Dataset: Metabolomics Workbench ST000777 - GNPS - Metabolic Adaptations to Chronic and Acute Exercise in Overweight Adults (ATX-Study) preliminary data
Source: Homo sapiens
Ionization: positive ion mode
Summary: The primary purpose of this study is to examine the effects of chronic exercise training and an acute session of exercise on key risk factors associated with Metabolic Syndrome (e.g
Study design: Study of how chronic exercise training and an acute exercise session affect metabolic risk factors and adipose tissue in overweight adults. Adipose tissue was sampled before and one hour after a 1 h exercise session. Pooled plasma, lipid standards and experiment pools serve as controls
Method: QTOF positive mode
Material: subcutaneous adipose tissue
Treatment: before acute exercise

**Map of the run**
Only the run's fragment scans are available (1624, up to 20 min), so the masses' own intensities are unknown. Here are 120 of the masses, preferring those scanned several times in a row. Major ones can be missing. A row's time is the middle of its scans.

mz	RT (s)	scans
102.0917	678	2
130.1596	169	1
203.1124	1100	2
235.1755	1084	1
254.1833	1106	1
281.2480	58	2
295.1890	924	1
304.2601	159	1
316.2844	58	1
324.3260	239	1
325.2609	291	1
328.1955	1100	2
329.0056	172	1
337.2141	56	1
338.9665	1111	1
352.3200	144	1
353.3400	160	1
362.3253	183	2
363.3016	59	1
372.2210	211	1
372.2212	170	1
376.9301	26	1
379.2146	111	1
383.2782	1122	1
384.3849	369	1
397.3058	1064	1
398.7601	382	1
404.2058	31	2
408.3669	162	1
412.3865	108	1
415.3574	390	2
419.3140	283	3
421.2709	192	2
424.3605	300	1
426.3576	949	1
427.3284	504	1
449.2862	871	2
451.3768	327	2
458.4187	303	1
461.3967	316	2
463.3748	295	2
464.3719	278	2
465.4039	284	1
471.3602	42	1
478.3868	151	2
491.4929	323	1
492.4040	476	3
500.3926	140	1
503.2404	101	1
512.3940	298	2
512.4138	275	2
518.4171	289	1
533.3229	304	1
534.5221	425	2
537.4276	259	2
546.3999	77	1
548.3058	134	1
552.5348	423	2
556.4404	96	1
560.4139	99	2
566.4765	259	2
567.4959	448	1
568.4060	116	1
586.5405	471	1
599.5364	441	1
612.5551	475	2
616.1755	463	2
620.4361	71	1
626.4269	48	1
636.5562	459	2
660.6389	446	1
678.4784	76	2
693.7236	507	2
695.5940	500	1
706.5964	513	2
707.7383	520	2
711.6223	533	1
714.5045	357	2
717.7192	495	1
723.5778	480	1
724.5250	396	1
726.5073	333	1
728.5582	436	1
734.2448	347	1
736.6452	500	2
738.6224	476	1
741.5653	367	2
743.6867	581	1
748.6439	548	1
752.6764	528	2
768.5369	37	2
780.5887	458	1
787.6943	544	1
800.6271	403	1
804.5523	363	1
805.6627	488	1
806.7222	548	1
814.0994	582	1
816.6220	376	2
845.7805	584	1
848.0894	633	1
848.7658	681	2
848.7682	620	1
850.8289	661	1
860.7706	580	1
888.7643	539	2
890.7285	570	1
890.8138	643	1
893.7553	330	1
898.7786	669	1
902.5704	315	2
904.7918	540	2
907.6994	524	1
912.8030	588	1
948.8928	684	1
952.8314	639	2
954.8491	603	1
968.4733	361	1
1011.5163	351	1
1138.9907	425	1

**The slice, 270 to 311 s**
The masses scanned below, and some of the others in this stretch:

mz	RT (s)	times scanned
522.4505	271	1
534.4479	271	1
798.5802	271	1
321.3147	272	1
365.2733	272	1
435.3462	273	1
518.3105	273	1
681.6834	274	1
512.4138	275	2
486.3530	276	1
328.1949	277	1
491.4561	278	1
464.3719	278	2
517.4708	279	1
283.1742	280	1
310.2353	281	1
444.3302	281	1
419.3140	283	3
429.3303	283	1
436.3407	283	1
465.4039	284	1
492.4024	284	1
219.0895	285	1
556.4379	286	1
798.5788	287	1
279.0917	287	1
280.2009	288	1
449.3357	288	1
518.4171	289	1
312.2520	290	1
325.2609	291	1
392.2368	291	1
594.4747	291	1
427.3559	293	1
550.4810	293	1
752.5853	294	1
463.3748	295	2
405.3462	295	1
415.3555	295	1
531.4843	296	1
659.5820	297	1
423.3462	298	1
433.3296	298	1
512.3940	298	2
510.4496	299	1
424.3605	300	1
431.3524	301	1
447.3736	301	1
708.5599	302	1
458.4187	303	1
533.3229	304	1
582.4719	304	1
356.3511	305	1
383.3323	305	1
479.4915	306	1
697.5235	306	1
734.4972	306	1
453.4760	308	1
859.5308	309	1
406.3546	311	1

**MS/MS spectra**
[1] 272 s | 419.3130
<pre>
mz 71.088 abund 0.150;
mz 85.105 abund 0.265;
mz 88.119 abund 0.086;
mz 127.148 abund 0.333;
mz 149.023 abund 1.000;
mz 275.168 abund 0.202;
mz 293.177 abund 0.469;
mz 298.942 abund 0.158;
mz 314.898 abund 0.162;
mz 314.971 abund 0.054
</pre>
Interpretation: Likely formula C26H42O4 ([M+H]+, ion C26H43O4+). Class: Benzene and substituted derivatives. A better scan would help confirm this.
Fragment ions:
- 127.148: C9H19+
- 149.023: C8H5O3+
- 293.177: C17H25O4+
Candidates for C26H42O4 [M+H]+, with the chance of each:
- Diisononyl phthalate, CC(C)CCCCCCOC(=O)c1ccccc1C(=O)OCCCCCCC(C)C (0.25)
- Octyl decyl phthalate, CCCCCCCCCCOC(=O)c1ccccc1C(=O)OCCCCCCCC (0.05)
- Dinonyl phthalate, CCCCCCCCCOC(=O)c1ccccc1C(=O)OCCCCCCCCC (0.04)
- 2-O-(5-methylhexyl) 1-O-undecyl benzene-1,2-dicarboxylate, CCCCCCCCCCCOC(=O)c1ccccc1C(=O)OCCCCC(C)C (0.04)
- Di(2-nonyl) phthalate, CCCCCCCC(C)OC(=O)c1ccccc1C(=O)OC(C)CCCCCCC (0.03)
- none of these (0.59)

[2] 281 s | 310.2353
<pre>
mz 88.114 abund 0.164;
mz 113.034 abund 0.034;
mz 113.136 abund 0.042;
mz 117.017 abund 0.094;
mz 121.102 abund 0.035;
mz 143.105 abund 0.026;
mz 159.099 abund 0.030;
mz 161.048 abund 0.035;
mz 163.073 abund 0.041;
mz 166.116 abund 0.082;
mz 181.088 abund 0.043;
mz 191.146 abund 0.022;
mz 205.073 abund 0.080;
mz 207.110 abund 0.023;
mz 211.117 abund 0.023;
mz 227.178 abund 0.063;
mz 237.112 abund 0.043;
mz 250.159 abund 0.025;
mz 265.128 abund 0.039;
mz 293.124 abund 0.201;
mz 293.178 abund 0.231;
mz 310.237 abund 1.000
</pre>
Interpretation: Formula: undetermined. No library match.

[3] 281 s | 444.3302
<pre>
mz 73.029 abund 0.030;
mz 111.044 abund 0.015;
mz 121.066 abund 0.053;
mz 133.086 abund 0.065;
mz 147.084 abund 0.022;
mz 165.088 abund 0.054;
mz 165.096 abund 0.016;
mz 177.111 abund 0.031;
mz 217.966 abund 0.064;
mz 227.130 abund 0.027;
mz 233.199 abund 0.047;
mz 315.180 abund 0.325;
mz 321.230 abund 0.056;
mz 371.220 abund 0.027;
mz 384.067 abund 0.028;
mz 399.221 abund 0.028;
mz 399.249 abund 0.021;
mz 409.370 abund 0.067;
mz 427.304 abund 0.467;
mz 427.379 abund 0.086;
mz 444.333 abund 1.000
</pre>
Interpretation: Tentative composition C24H46NO6+.
Fragment ions:
- 73.029: C3H5O2+
- 121.066: C8H9O+
- 315.180: C16H27O6+
- 427.304: C24H43O6+
- 444.333: C24H46NO6+ (precursor)

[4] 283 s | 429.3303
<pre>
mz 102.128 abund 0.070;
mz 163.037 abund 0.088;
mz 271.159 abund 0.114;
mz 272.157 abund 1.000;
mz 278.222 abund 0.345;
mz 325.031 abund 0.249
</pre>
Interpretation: Tentative composition C26H46NaO3+. Another ion of the same compound would help confirm this.

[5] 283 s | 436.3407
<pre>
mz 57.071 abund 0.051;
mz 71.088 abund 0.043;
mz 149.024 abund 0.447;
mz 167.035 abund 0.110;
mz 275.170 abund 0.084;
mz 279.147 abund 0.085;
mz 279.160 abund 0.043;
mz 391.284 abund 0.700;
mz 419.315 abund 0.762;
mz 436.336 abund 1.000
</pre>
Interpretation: Mass differences fit NH3 to 419.315, C2H7N to 391.284. Fragments with one fitting formula: 57.071 C4H9+. Formula: undetermined. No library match.

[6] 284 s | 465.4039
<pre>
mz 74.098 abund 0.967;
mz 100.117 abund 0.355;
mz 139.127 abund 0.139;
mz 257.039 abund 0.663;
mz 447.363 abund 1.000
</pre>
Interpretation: Tentative composition C28H53N2O3+.

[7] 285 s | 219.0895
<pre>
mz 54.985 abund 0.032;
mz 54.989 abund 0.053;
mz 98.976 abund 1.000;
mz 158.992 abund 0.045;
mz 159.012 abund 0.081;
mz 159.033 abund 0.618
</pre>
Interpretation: Likely metal adduct ion.

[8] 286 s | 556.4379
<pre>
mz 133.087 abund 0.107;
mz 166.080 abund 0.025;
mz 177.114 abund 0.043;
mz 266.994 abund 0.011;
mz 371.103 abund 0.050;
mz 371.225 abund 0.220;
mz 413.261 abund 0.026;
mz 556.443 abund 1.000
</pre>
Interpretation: [M+NH4]+ of C28H58O9; a weak lead is Octaethylene glycol monododecyl ether, CCCCCCCCCCCCOCCOCCOCCOCCOCCOCCOCCOCCO or something close to it. Class: Organooxygen compounds.
Fragment ions:
- 133.087: C6H13O3+
- 177.114: C8H17O4+
- 371.225: C16H35O9+
- 556.443: C28H62NO9+ (precursor)
Candidates for C28H58O9 [M+NH4]+, with the chance of each:
- Octaethylene glycol monododecyl ether, CCCCCCCCCCCCOCCOCCOCCOCCOCCOCCOCCOCCO (0.32)
- CCCCCCCCCCC(C)OCCOCCOCCOCCOCCOCCOCCOCCO (in silico) (0.04)
- none of these (0.64)

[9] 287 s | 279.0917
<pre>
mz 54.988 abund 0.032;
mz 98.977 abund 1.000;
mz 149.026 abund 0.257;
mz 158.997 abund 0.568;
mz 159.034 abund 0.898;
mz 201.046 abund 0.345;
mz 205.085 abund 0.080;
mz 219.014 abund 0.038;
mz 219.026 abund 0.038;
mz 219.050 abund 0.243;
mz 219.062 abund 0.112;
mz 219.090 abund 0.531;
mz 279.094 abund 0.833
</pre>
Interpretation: Likely metal adduct ion.

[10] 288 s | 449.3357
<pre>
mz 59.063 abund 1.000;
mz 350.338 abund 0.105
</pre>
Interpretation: Tentative composition C29H46NaO2+. Another ion of the same compound would help confirm this.

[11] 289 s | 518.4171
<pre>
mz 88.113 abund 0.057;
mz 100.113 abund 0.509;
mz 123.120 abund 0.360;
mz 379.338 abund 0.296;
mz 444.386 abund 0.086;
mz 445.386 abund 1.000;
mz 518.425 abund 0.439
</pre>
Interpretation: Fragments with one fitting formula: 100.113 C6H14N+, 88.113 C5H14N+. Formula: undetermined. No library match.

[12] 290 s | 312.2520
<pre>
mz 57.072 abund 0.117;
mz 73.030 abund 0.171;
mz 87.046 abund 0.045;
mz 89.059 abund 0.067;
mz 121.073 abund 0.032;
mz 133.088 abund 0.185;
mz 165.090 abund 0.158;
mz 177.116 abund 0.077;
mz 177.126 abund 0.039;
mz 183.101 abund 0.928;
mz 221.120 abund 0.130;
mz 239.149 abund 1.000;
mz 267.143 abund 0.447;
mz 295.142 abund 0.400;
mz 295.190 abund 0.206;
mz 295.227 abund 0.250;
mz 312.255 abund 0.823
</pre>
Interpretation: The ion is C18H34NO3+.

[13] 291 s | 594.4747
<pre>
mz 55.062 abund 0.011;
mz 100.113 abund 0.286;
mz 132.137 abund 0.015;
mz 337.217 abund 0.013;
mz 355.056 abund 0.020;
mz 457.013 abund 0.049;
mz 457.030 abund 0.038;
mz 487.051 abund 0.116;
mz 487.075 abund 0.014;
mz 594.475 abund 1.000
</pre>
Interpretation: Tentative composition C35H64NO6+. A better scan would help confirm this.

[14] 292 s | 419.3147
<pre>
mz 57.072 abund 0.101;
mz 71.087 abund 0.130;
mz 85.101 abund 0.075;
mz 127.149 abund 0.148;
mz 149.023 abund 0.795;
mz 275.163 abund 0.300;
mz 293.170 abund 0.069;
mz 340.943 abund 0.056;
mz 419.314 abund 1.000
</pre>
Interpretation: [M+H]+ of C26H42O4; probably Diisononyl phthalate, CC(C)CCCCCCOC(=O)c1ccccc1C(=O)OCCCCCCC(C)C or a near isomer. Class: Benzene and substituted derivatives.
Fragment ions:
- 85.101: C6H13+
- 127.149: C9H19+
- 149.023: C8H5O3+
- 275.163: C17H23O3+
- 419.314: C26H43O4+ (precursor)

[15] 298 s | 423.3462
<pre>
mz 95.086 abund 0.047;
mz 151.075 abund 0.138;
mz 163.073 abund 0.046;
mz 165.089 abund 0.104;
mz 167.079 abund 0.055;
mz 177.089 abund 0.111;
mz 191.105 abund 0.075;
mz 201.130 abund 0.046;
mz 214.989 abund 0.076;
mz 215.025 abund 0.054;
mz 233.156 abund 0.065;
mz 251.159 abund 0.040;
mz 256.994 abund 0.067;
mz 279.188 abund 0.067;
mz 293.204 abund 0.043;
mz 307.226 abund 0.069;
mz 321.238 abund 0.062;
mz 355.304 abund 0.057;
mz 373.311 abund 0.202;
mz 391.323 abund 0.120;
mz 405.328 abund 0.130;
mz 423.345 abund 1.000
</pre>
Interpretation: Mass differences fit CH4O to 391.323. Fragments with one fitting formula: 95.086 C7H11+. Formula: undetermined. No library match.

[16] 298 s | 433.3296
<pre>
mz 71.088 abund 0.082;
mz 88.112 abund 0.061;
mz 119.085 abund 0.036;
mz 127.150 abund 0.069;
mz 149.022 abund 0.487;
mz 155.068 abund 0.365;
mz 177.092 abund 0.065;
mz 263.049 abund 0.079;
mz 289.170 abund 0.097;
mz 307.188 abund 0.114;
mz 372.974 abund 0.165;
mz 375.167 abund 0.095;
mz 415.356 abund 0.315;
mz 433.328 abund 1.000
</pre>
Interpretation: Tentative composition C27H45O4+.

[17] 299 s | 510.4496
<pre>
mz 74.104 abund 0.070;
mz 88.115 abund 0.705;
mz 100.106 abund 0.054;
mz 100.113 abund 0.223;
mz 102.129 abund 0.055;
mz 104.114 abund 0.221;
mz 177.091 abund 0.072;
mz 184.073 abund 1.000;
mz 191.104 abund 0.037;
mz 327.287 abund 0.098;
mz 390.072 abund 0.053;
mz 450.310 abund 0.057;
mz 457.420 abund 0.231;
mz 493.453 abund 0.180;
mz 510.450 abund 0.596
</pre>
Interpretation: Fragments with one fitting formula: 102.129 C6H16N+, 100.113 C6H14N+. Formula: undetermined. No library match.

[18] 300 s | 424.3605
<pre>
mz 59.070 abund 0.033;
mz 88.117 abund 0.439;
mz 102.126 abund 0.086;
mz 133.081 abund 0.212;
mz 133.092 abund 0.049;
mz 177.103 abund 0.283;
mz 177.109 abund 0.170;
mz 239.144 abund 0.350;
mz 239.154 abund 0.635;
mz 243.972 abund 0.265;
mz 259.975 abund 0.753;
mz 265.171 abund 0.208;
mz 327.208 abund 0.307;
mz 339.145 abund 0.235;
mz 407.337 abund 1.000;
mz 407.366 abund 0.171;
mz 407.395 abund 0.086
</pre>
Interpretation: [M+NH4]+ of C22H46O6; a weak lead is Laureth-5, CCCCCCCCCCCCOCCOCCOCCOCCOCCO or something close to it.

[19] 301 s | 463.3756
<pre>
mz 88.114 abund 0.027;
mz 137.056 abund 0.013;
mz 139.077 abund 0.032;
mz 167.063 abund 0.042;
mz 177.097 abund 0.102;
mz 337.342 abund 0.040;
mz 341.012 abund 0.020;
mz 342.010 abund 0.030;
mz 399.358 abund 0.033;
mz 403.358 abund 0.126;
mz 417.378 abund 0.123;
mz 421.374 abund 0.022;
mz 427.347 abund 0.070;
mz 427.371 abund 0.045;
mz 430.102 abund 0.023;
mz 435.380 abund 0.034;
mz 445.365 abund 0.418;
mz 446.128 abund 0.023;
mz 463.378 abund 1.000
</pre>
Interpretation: Tentative composition C29H51O4+. Another ion of the same compound would help confirm this.
Fragment ions:
- 403.358: C27H47O2+
- 445.365: C29H49O3+
- 463.378: C29H51O4+ (precursor)

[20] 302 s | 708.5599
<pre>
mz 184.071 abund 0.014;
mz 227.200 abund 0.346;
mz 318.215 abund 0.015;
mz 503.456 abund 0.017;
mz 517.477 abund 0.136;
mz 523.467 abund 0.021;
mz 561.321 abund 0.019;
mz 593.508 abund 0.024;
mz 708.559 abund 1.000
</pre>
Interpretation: Tentative composition C38H78NO10+. The call may need more than this one scan.
Fragment ions:
- 227.200: C14H27O2+
- 708.559: C38H78NO10+ (precursor)
Candidates for C38H74O10 [M+NH4]+, with the chance of each:
- CCCCCCCCCCCC(=O)OCCOCCOCCOCCOCCOCCOCCOC(=O)CCCCCCCCCCC (0.18)
- CCCCCCCCCCCCCCCC(=O)OCCOCCOCCOCCOCCOCCOCCOC(=O)CCCCCCC (0.15)
- none of these (0.67)

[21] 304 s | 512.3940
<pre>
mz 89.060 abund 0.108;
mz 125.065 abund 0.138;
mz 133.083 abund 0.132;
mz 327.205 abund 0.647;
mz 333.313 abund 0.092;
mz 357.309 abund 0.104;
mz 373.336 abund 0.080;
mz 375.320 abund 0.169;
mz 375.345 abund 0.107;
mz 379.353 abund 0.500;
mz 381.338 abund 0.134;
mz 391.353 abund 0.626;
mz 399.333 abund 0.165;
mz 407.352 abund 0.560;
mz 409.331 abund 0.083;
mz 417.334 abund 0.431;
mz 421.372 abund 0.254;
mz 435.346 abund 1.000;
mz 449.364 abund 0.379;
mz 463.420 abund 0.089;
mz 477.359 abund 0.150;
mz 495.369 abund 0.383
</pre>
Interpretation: Mass differences fit NH3 to 495.369, H2O + NH3 to 477.359. Fragments with one fitting formula: 89.060 C4H9O2+. Formula: undetermined. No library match.

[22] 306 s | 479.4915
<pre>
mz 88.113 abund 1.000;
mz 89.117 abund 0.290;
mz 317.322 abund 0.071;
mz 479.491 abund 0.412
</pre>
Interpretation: Likely formula C31H62N2O ([M+H]+, ion C31H63N2O+). A better scan would help confirm this.
Fragment ions:
- 88.113: C5H14N+
- 479.491: C31H63N2O+ (precursor)
Candidates for C31H62N2O [M+H]+, with the chance of each:
- CCCCCCCCCCCCCCCCCCCCCC(=O)NC1CC(C)(C)NC(C)(C)C1 (in silico) (0.17)
- none of these (0.83)

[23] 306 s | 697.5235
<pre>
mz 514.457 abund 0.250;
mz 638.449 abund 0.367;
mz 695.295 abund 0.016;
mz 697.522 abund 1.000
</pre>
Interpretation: Lipid SM 32:1;O2 (C37H75N2O6P, [M+Na]+); chains and positions are not fixed.
Fragment ions:
- 638.449: C34H66NNaO6P+
- 697.522: C37H75N2NaO6P+ (precursor)

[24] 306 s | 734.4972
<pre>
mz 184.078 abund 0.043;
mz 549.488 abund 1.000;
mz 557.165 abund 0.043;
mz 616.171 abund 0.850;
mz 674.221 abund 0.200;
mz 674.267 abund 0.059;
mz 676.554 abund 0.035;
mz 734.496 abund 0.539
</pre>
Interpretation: [M+H]+ of PS 32:1, C38H72NO10P (rule-based lipid annotation).
Fragment ions:
- 549.488: C35H65O4+
- 734.496: C38H73NO10P+ (precursor)

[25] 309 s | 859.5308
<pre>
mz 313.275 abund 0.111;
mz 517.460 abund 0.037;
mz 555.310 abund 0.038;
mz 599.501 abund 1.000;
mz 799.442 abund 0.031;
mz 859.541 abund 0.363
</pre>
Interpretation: Likely formula C45H79O13P ([M+H]+, ion C45H80O13P+). Class: Glycerophospholipids.
Fragment ions:
- 313.275: C19H37O3+
- 859.541: C45H80O13P+ (precursor)

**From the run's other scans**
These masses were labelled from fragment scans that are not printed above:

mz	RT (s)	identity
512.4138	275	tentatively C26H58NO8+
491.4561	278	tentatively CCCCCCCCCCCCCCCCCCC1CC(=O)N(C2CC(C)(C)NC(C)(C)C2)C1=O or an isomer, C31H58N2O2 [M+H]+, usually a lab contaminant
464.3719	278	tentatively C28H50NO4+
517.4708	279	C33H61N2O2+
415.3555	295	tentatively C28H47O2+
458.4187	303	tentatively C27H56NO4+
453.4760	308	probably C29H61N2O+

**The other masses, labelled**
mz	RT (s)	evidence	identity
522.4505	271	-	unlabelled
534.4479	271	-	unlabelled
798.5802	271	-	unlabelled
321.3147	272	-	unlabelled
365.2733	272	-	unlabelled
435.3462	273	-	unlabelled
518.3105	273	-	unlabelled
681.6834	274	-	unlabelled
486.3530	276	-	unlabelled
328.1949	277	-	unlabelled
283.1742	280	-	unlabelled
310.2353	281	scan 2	unlabelled
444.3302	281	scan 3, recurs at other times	tentatively C24H46NO6+ (perhaps background, or a peak's tail)
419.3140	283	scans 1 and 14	likely Diisononyl phthalate or an isomer, C26H42O4 [M+H]+, usually a lab contaminant
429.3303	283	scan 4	tentatively C26H46NaO3+
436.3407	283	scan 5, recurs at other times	unlabelled (perhaps background, or a peak's tail)
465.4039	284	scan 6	tentatively C28H53N2O3+
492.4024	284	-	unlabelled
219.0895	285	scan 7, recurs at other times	probably a metal adduct ion (perhaps background, or a peak's tail)
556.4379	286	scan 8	tentatively Octaethylene glycol monododecyl ether or an isomer, C28H58O9 [M+NH4]+, usually a lab contaminant
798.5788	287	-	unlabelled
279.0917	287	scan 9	probably a metal adduct ion
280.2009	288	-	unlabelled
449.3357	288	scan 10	tentatively C29H46NaO2+
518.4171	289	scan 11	unlabelled
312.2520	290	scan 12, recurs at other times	probably C18H34NO3+ (perhaps background, or a peak's tail)
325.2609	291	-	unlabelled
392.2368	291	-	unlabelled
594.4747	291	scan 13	tentatively C35H64NO6+
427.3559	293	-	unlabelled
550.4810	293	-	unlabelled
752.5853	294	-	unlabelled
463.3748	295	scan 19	tentatively C29H51O4+
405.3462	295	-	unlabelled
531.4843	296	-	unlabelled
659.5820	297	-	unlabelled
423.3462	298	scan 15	unlabelled
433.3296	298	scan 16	tentatively C27H45O4+
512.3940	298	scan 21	unlabelled
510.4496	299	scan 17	unlabelled
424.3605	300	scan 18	tentatively Laureth-5 or an isomer, C22H46O6 [M+NH4]+, usually a lab contaminant
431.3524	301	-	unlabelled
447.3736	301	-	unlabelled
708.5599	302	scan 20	tentatively C38H78NO10+
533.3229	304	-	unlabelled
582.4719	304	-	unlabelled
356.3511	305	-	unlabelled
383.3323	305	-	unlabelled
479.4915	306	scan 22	probably C31H62N2O [M+H]+
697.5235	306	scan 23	SM 32:1;O2, C37H75N2O6P [M+Na]+
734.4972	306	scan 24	PS 32:1, C38H72NO10P [M+H]+
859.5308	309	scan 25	probably C45H79O13P [M+H]+
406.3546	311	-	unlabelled